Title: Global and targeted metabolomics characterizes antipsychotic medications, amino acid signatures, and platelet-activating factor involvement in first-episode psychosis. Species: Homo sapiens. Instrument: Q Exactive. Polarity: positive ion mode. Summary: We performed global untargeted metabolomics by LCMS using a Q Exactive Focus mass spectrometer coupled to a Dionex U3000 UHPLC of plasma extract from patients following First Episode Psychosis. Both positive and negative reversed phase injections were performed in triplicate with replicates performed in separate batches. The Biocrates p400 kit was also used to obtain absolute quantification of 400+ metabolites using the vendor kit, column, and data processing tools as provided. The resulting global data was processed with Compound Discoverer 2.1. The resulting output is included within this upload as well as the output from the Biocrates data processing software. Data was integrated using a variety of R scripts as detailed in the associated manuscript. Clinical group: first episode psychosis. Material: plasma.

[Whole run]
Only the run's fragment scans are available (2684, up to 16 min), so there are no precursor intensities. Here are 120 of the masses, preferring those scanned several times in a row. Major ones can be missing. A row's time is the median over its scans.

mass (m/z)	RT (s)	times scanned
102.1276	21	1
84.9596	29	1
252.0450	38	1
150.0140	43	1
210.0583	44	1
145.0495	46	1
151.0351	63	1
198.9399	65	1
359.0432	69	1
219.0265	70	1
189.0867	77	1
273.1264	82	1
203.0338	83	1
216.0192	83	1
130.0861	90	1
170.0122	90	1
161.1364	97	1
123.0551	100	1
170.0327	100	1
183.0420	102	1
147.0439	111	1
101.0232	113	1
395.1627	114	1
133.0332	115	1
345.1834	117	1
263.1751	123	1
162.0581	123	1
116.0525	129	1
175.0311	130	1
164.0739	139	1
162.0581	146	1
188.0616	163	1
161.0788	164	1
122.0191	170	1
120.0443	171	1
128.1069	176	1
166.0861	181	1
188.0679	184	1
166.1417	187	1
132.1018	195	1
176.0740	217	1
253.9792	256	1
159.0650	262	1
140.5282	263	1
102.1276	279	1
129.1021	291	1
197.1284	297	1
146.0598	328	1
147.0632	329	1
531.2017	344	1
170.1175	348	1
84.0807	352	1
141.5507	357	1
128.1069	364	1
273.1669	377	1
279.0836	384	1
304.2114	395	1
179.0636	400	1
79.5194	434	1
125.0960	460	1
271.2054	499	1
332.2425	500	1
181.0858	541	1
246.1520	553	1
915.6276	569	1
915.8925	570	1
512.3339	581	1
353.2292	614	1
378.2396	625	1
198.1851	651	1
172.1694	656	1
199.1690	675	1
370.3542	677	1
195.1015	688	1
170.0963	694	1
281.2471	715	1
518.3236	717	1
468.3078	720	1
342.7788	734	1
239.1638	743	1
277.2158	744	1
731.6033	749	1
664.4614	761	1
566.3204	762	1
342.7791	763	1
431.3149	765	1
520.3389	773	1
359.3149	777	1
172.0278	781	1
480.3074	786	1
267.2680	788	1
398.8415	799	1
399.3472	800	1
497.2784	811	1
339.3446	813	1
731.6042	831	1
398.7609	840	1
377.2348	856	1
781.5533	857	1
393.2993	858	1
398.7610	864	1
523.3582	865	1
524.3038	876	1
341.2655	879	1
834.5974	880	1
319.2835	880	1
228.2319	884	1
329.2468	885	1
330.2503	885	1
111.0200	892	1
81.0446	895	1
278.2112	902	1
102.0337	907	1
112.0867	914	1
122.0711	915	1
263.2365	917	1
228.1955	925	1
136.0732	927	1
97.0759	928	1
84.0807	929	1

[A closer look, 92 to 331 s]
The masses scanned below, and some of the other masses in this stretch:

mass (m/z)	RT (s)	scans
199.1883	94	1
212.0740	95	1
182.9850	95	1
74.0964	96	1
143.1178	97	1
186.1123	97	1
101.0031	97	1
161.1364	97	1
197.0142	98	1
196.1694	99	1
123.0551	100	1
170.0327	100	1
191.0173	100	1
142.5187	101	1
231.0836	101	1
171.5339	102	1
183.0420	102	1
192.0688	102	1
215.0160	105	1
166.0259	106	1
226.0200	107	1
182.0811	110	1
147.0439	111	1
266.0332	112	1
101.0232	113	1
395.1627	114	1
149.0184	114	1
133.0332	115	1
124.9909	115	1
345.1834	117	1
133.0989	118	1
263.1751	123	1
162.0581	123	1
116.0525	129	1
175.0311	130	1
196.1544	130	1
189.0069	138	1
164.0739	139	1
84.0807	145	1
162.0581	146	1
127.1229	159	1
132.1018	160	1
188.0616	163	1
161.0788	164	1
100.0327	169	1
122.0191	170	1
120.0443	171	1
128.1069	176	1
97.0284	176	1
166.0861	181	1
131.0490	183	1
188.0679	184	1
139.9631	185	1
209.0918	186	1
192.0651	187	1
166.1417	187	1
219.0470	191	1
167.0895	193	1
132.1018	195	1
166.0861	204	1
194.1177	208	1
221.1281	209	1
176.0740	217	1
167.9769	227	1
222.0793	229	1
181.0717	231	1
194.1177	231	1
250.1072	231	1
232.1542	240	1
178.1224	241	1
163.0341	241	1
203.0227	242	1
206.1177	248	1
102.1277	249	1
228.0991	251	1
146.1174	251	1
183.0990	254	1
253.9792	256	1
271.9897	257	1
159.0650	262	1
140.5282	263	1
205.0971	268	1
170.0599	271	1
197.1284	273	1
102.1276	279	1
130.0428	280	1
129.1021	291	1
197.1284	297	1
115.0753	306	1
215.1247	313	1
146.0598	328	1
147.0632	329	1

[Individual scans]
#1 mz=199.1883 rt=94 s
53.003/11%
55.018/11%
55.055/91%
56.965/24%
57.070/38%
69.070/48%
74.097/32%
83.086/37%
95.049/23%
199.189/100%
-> C12H24NO+; most likely C12H23NO as [M+H]+. No structure assigned. The selected precursor is its M+1 isotope peak. (p = 0.92)

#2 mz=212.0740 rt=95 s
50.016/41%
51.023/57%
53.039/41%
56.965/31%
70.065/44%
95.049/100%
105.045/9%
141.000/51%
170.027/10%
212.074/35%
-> Tentative composition C10H14NO2S+. (p = 0.54).
Fragment ions:
- 212.074 = precursor
- 170.027 = C7H8NO2S+ (C3H6 lost)
- 141.000 = C6H5O2S+ (C4H9N lost)
- 95.049 = C6H7O+
- 70.065 = C4H8N+
- 53.039 = C4H5+
- 51.023 = C4H3+
- 50.016 = C4H2+•
Structure candidates for C10H13NO2S [M+H]+, most likely first:
- 1-(benzenesulfonyl)pyrrolidine, O=S(=O)(c1ccccc1)N1CCCC1, p=44%
- other, p=56%

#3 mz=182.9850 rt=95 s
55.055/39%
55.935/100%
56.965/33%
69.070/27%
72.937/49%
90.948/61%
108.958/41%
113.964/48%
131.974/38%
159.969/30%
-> Reads as inorganic or metal-containing ion. (p = 0.80)

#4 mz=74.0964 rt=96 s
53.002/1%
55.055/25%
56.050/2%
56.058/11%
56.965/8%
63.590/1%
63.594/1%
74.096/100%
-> Tentative composition C4H12N+.

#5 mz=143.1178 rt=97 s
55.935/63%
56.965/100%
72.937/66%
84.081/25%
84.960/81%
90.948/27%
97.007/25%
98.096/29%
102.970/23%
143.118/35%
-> Tentative composition C7H15N2O+. Possibly formed in the source. Much of the strong signal is not assigned to this ion.

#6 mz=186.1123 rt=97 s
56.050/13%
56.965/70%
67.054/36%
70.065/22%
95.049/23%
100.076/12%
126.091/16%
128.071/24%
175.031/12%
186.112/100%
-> C9H16NO3+; most likely C9H15NO3 as [M+H]+. No structure assigned. A better scan would help confirm this. (p = 0.74).
Fragment ions:
- 186.112 = precursor
- 128.071 = C6H10NO2+ (C3H6O lost)
- 126.091 = C7H12NO+ (C2H4O2 lost)
- 100.076 = C5H10NO+ (C4H6O2 lost)
- 95.049 = C6H7O+ (C3H9NO2 lost)
- 70.065 = C4H8N+
- 67.054 = C5H7+
- 56.050 = C3H6N+

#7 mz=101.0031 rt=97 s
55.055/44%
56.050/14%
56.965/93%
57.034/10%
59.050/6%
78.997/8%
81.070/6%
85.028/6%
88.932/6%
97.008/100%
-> Ion formula C2H6NaOS+; adduct and structure open. Another ion of the same compound would help confirm this. Much of the strong signal is not assigned to this ion.

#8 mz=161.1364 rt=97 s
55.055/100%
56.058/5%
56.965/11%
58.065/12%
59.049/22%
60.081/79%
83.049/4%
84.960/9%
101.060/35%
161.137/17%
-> Ion formula C8H18NO2+; adduct and structure open. The selected precursor is its M+1 isotope peak. (p = 0.96)

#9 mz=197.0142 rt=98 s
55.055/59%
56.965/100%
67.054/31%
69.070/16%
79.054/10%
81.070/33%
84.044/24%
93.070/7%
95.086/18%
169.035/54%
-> No confident match or formula.

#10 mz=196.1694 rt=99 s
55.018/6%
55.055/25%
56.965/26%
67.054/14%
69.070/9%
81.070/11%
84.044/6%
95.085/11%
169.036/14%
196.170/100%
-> C12H22NO+; most likely C12H21NO as [M+H]+. No structure assigned. (p = 0.82).
Fragment ions:
- 196.170 = precursor
- 95.085 = C7H11+
- 84.044 = C4H6NO+
- 81.070 = C6H9+
- 69.070 = C5H9+
- 67.054 = C5H7+
- 55.055 = C4H7+
- 55.018 = C3H3O+

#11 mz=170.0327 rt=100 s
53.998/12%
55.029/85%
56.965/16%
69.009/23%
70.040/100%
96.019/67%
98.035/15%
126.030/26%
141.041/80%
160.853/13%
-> Low-mass fragments fit 96.019 C3H2N3O+, 70.040 C2H4N3+, 69.009 C2HN2O+, 55.029 C2H3N2+.

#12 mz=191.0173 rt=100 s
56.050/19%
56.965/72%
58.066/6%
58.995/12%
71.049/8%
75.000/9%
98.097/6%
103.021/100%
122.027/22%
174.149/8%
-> Ion formula C5H4N4NaO3+; adduct and structure open. Another ion of the same compound would help confirm this. Much of the strong signal is not assigned to this ion.

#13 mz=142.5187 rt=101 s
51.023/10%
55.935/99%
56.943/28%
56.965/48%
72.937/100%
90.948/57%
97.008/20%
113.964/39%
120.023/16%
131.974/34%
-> No annotation.

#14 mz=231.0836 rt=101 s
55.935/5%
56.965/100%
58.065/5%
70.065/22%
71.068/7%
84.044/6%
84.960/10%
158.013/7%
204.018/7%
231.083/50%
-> Low-mass fragments fit 84.044 C4H6NO+, 70.065 C4H8N+. Commonly read as 70.065 (proline immonium), though other structures fit.

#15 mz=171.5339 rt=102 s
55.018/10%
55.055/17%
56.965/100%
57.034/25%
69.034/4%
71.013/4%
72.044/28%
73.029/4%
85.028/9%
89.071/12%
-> Unknown.

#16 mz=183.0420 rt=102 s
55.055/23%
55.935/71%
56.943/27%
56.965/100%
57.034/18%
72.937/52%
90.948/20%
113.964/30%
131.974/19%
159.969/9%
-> Reads as iron adduct ion (FeC3H15N2O3+). (p = 0.77)

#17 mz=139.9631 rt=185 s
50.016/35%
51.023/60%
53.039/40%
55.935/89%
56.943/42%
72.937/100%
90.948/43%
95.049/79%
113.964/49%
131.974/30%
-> Unassigned.

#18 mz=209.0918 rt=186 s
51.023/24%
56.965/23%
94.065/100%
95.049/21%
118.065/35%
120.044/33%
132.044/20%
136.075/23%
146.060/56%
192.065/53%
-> Level 3: C10H12N2O3 | [M+H]+ | Kynurenine or isomer | Nc1ccccc1C(=O)CC(N)C(=O)O.
Fragment ions:
- 192.065 = C10H10NO3+ (NH3 lost)
- 146.060 = C9H8NO+ (CH5NO2 lost)
- 136.075 = C8H10NO+ (C2H3NO2 lost)
- 132.044 = C8H6NO+ (C2H7NO2 lost)
- 120.044 = C7H6NO+ (C3H7NO2 lost)
- 118.065 = C8H8N+ (C2H5NO3 lost)
- 95.049 = C6H7O+
- 94.065 = C6H8N+

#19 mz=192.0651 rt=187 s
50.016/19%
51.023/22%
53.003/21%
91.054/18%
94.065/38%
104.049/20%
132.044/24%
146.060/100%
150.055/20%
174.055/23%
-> Comes out with scan 18, and the two masses fit one molecule, C10H12N2O3, as [M+H]+ there and [M+H-NH3]+ here. The ion is then C10H10NO3+.
Fragment ions:
- 174.055 = C10H8NO2+ (H2O lost)
- 150.055 = C8H8NO2+ (C2H2O lost)
- 146.060 = C9H8NO+ (CH2O2 lost)
- 132.044 = C8H6NO+ (C2H4O2 lost)
- 104.049 = C7H6N+ (C3H4O3 lost)
- 94.065 = C6H8N+ (C4H2O3 lost)
- 91.054 = C7H7+
- 53.003 = C3HO+
- 51.023 = C4H3+
- 50.016 = C4H2+•

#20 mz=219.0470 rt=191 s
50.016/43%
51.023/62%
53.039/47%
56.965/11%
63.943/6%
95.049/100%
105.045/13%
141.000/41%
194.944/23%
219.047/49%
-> Ion formula C12H11O2S+; adduct and structure open. (p = 1.00).
Fragment ions:
- 219.047 = precursor
- 141.000 = C6H5O2S+ (C6H6 lost)
- 95.049 = C6H7O+
- 53.039 = C4H5+
- 51.023 = C4H3+
- 50.016 = C4H2+•

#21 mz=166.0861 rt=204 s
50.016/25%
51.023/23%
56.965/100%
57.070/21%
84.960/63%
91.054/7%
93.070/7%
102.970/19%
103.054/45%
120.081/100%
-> C9H11NO2, seen as [M+H]+; assigned to Phenylalanine, NC(Cc1ccccc1)C(=O)O. (p = 0.92).
Fragment ions:
- 120.081 = C8H10N+ phenylalanine immonium
- 103.054 = C8H7+ (CH5NO2 lost)
- 93.070 = C7H9+ (piece *Cc1ccccc1)
- 91.054 = C7H7+ benzyl/tropylium
- 57.070 = C4H9+
- 51.023 = C4H3+
- 50.016 = C4H2+•
Structure candidates for C9H11NO2 [M+H]+, most likely first:
- Phenylalanine, NC(Cc1ccccc1)C(=O)O, p=92%
- other, p=8%

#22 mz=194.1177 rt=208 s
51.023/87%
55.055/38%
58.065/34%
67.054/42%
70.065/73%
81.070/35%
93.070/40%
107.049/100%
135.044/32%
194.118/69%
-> Ion formula C11H16NO2+; adduct and structure open. (p = 0.99).
Fragment ions:
- 194.118 = precursor
- 135.044 = C8H7O2+ (C3H9N lost)
- 107.049 = C7H7O+ (C4H9NO lost)
- 93.070 = C7H9+
- 81.070 = C6H9+
- 70.065 = C4H8N+
- 67.054 = C5H7+
- 58.065 = C3H8N+
- 55.055 = C4H7+
- 51.023 = C4H3+

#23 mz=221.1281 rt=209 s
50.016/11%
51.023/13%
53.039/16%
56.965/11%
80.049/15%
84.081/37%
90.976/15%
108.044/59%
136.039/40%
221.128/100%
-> C12H17N2O2+; most likely C12H16N2O2 as [M+H]+. No structure assigned. (p = 0.96).
Fragment ions:
- 221.128 = precursor
- 136.039 = C7H6NO2+ (C5H11N lost)
- 108.044 = C6H6NO+
- 84.081 = C5H10N+
- 80.049 = C5H6N+
- 53.039 = C4H5+
- 51.023 = C4H3+
- 50.016 = C4H2+•
Structure candidates for C12H16N2O2 [M+H]+, most likely first:
- 4-(piperidin-1-ylamino)benzoic acid, O=C(O)c1ccc(NN2CCCCC2)cc1, p=6%
- 1-[(2-nitrophenyl)methyl]piperidine, O=[N+]([O-])c1ccccc1CN1CCCCC1, p=5%
- other, p=89%

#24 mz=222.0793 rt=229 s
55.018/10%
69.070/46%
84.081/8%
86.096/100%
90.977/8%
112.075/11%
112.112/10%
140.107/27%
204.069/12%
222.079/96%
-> C8H16NO4S+; most likely C8H15NO4S as [M+H]+. No structure assigned. (p = 0.95).
Fragment ions:
- 222.079 = precursor
- 204.069 = C8H14NO3S+ (H2O lost)
- 140.107 = C8H14NO+ (H2O3S lost)
- 112.112 = C7H14N+
- 112.075 = C6H10NO+
- 86.096 = C5H12N+
- 84.081 = C5H10N+
- 69.070 = C5H9+
- 55.018 = C3H3O+
Structure candidates for C8H15NO4S [M+H]+, most likely first:
- O=C(CCS(=O)(=O)O)N1CCCCC1 (in silico), p=18%
- other, p=82%

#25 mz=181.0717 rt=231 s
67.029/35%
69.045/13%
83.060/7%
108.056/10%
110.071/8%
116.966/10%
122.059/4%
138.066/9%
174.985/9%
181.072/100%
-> Tentative: Theobromine (C7H8N4O2, [M+H]+), Cn1cnc2c1c(=O)[nH]c(=O)n2C, or a close isomer.
Fragment ions:
- 181.072 = precursor
- 138.066 = C6H8N3O+ (HNCO lost)
- 122.059 = C5H6N4+•
- 110.071 = C5H8N3+ (C2HNO2 lost)
- 108.056 = C5H6N3+ (C2H3NO2 lost)
- 83.060 = C4H7N2+ (C3H2N2O2 lost)
- 69.045 = C3H5N2+
- 67.029 = C3H3N2+

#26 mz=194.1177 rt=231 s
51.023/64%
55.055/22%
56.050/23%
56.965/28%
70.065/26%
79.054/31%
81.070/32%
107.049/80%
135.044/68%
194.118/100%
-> Ion formula C11H16NO2+; adduct and structure open. (p = 0.99).
Fragment ions:
- 194.118 = precursor
- 135.044 = C8H7O2+ (C3H9N lost)
- 107.049 = C7H7O+ (C4H9NO lost)
- 81.070 = C6H9+
- 79.054 = C6H7+
- 70.065 = C4H8N+
- 56.050 = C3H6N+
- 55.055 = C4H7+
- 51.023 = C4H3+

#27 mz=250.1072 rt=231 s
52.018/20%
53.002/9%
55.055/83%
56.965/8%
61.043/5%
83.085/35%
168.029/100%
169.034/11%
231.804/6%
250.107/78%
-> Tentative composition C13H16NO4+. (p = 0.59).
Fragment ions:
- 250.107 = precursor
- 168.029 = C7H6NO4+ (C6H10 lost)
- 83.085 = C6H11+
- 55.055 = C4H7+
- 53.002 = C3HO+
- 52.018 = C3H2N+

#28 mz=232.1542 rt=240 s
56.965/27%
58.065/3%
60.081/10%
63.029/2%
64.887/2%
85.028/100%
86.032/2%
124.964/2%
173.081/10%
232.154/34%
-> CAR 4:0, C11H21NO4, [M+H]+; acylcarnitine by its class-specific fragments.
Fragment ions:
- 232.154 = precursor
- 173.081 = C8H13O4+ (C3H9N lost)
- 85.028 = C4H5O2+
- 60.081 = C3H10N+

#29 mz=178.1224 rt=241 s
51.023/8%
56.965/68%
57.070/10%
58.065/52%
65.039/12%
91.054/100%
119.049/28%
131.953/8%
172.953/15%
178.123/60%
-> Ion formula C11H16NO+; adduct and structure open. (p = 0.93).
Fragment ions:
- 178.123 = precursor
- 119.049 = C8H7O+ (C3H9N lost)
- 91.054 = C7H7+ (C4H9NO lost)
- 65.039 = C5H5+
- 58.065 = C3H8N+
- 57.070 = C4H9+
- 51.023 = C4H3+

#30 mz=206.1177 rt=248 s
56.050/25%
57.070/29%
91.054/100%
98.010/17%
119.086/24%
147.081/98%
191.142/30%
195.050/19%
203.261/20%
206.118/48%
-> Ion formula C12H16NO2+; adduct and structure open. (p = 0.98).
Fragment ions:
- 206.118 = precursor
- 147.081 = C10H11O+ (C2H5NO lost)
- 119.086 = C9H11+ (C3H5NO2 lost)
- 91.054 = C7H7+
- 57.070 = C4H9+
- 56.050 = C3H6N+
Structure candidates for C12H17NO3 [M+H-H2O]+, most likely first:
- N-[2-hydroxy-3-(2-methylphenoxy)propyl]acetamide, CC(=O)NCC(O)COc1ccccc1C, p=10%
- other, p=90%

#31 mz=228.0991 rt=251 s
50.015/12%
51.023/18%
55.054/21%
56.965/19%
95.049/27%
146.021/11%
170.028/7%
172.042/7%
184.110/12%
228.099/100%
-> Ion formula C12H15NNaO2+; adduct and structure open. Another ion of the same compound would help confirm this. (p = 0.92).
Fragment ions:
- 228.099 = precursor
- 184.110 = C11H15NNa+ (CO2 lost)
- 146.021 = C6H5NNaO2+ (C6H10 lost)
- 95.049 = C6H7O+
- 55.054 = C4H7+
- 51.023 = C4H3+
- 50.015 = C4H2+•

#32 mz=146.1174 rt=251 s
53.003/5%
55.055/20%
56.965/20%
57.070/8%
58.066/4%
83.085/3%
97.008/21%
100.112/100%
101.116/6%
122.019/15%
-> Ion formula C7H16NO2+; adduct and structure open. (p = 1.00). Class: Carboxylic acids and derivatives.
Fragment ions:
- 100.112 = C6H14N+ (CH2O2 lost)
- 58.066 = C3H8N+ (C4H8O2 lost)
- 57.070 = C4H9+ (C3H7NO2 lost)
- 55.055 = C4H7+ (C3H9NO2 lost)
- 53.003 = C3HO+

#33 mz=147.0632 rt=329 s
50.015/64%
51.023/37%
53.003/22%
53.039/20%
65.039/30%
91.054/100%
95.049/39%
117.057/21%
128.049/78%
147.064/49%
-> Ion formula C9H8NO+; adduct and structure open. The selected precursor is its M+1 isotope peak. (p = 0.93)

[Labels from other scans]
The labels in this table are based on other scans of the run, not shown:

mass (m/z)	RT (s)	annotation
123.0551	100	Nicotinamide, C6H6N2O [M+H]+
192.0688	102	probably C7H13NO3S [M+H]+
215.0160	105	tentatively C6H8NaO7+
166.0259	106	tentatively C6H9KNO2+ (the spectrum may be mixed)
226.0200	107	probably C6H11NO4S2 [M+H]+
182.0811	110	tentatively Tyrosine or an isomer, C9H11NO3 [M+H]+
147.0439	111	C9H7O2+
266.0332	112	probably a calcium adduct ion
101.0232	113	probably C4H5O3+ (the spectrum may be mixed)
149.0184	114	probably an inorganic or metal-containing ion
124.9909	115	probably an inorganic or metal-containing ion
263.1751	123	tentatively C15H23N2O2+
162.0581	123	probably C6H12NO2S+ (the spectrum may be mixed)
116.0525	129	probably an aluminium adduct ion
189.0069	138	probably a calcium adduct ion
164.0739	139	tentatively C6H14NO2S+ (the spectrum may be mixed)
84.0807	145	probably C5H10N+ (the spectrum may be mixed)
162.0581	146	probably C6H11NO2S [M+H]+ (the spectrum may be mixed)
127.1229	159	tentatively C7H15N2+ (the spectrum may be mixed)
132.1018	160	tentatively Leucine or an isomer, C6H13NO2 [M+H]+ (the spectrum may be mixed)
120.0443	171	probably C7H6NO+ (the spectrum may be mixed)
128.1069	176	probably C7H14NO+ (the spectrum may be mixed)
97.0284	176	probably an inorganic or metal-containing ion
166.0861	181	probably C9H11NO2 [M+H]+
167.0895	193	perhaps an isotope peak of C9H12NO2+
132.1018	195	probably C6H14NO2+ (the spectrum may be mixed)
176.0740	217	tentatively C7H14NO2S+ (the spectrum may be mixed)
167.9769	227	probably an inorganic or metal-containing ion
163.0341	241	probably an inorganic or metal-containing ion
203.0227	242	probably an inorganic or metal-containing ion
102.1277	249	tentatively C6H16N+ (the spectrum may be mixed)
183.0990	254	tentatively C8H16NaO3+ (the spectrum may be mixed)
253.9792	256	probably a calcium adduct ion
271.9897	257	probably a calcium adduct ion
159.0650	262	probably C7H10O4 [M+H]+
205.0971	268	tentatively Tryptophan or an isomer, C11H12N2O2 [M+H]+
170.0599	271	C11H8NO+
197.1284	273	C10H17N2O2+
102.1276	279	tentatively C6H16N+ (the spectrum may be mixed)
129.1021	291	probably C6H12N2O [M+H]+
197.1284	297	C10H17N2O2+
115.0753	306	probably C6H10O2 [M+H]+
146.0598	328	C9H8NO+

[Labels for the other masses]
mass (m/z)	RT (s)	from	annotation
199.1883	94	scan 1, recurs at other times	perhaps an isotope peak of C12H24NO+ (perhaps background, or a peak's tail)
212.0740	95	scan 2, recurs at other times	tentatively C10H14NO2S+ (perhaps background, or a peak's tail)
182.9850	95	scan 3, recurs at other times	probably an inorganic or metal-containing ion (perhaps background, or a peak's tail)
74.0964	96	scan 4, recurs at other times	tentatively C4H12N+ (perhaps background, or a peak's tail)
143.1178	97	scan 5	tentatively C7H15N2O+ (the spectrum may be mixed)
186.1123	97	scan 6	probably C9H15NO3 [M+H]+
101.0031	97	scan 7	probably C2H6NaOS+ (the spectrum may be mixed)
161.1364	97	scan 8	perhaps an isotope peak of C8H18NO2+
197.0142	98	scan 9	unlabelled
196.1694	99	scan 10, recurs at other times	probably C12H21NO [M+H]+ (perhaps background, or a peak's tail)
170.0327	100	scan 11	unlabelled
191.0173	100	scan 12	probably C5H4N4NaO3+ (the spectrum may be mixed)
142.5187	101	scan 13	unlabelled
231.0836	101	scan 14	unlabelled
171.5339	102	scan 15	unlabelled
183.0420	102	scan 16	probably an iron adduct ion
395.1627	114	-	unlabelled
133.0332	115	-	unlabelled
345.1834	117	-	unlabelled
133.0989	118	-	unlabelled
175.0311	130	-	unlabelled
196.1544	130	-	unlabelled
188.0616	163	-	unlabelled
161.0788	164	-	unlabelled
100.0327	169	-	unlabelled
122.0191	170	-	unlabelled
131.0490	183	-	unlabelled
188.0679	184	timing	probably [M+Na]+ of the molecule that gives 166.0861 (C9H11NO2)
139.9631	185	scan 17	unlabelled
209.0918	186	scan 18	tentatively Kynurenine or an isomer, C10H12N2O3 [M+H]+
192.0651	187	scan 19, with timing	probably [M+H-NH3]+ of the molecule that gives 209.0918 (tentatively Kynurenine or an isomer)
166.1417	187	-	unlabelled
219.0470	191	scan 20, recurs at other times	C12H11O2S+ (perhaps background, or a peak's tail)
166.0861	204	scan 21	Phenylalanine, C9H11NO2 [M+H]+
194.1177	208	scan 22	C11H16NO2+
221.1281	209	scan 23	probably C12H16N2O2 [M+H]+
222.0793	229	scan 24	probably C8H15NO4S [M+H]+
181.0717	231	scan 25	tentatively Theobromine or an isomer, C7H8N4O2 [M+H]+
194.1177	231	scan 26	C11H16NO2+
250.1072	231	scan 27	tentatively C13H16NO4+
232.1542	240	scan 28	CAR 4:0, C11H21NO4 [M+H]+
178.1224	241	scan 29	C11H16NO+
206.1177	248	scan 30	C12H16NO2+
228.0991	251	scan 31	probably C12H15NNaO2+
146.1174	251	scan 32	C7H16NO2+
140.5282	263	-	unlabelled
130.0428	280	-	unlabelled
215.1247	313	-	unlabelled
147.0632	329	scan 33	perhaps an isotope peak of C9H8NO+

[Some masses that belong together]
- At 181 s, 2 masses probably come from one molecule, C9H11NO2: 166.0861 [M+H]+ and 188.0679 [M+Na]+.
- At 186 s, 2 masses probably come from one molecule, tentatively Kynurenine or an isomer (C10H12N2O3): 209.0918 [M+H]+ and 192.0651 [M+H-NH3]+.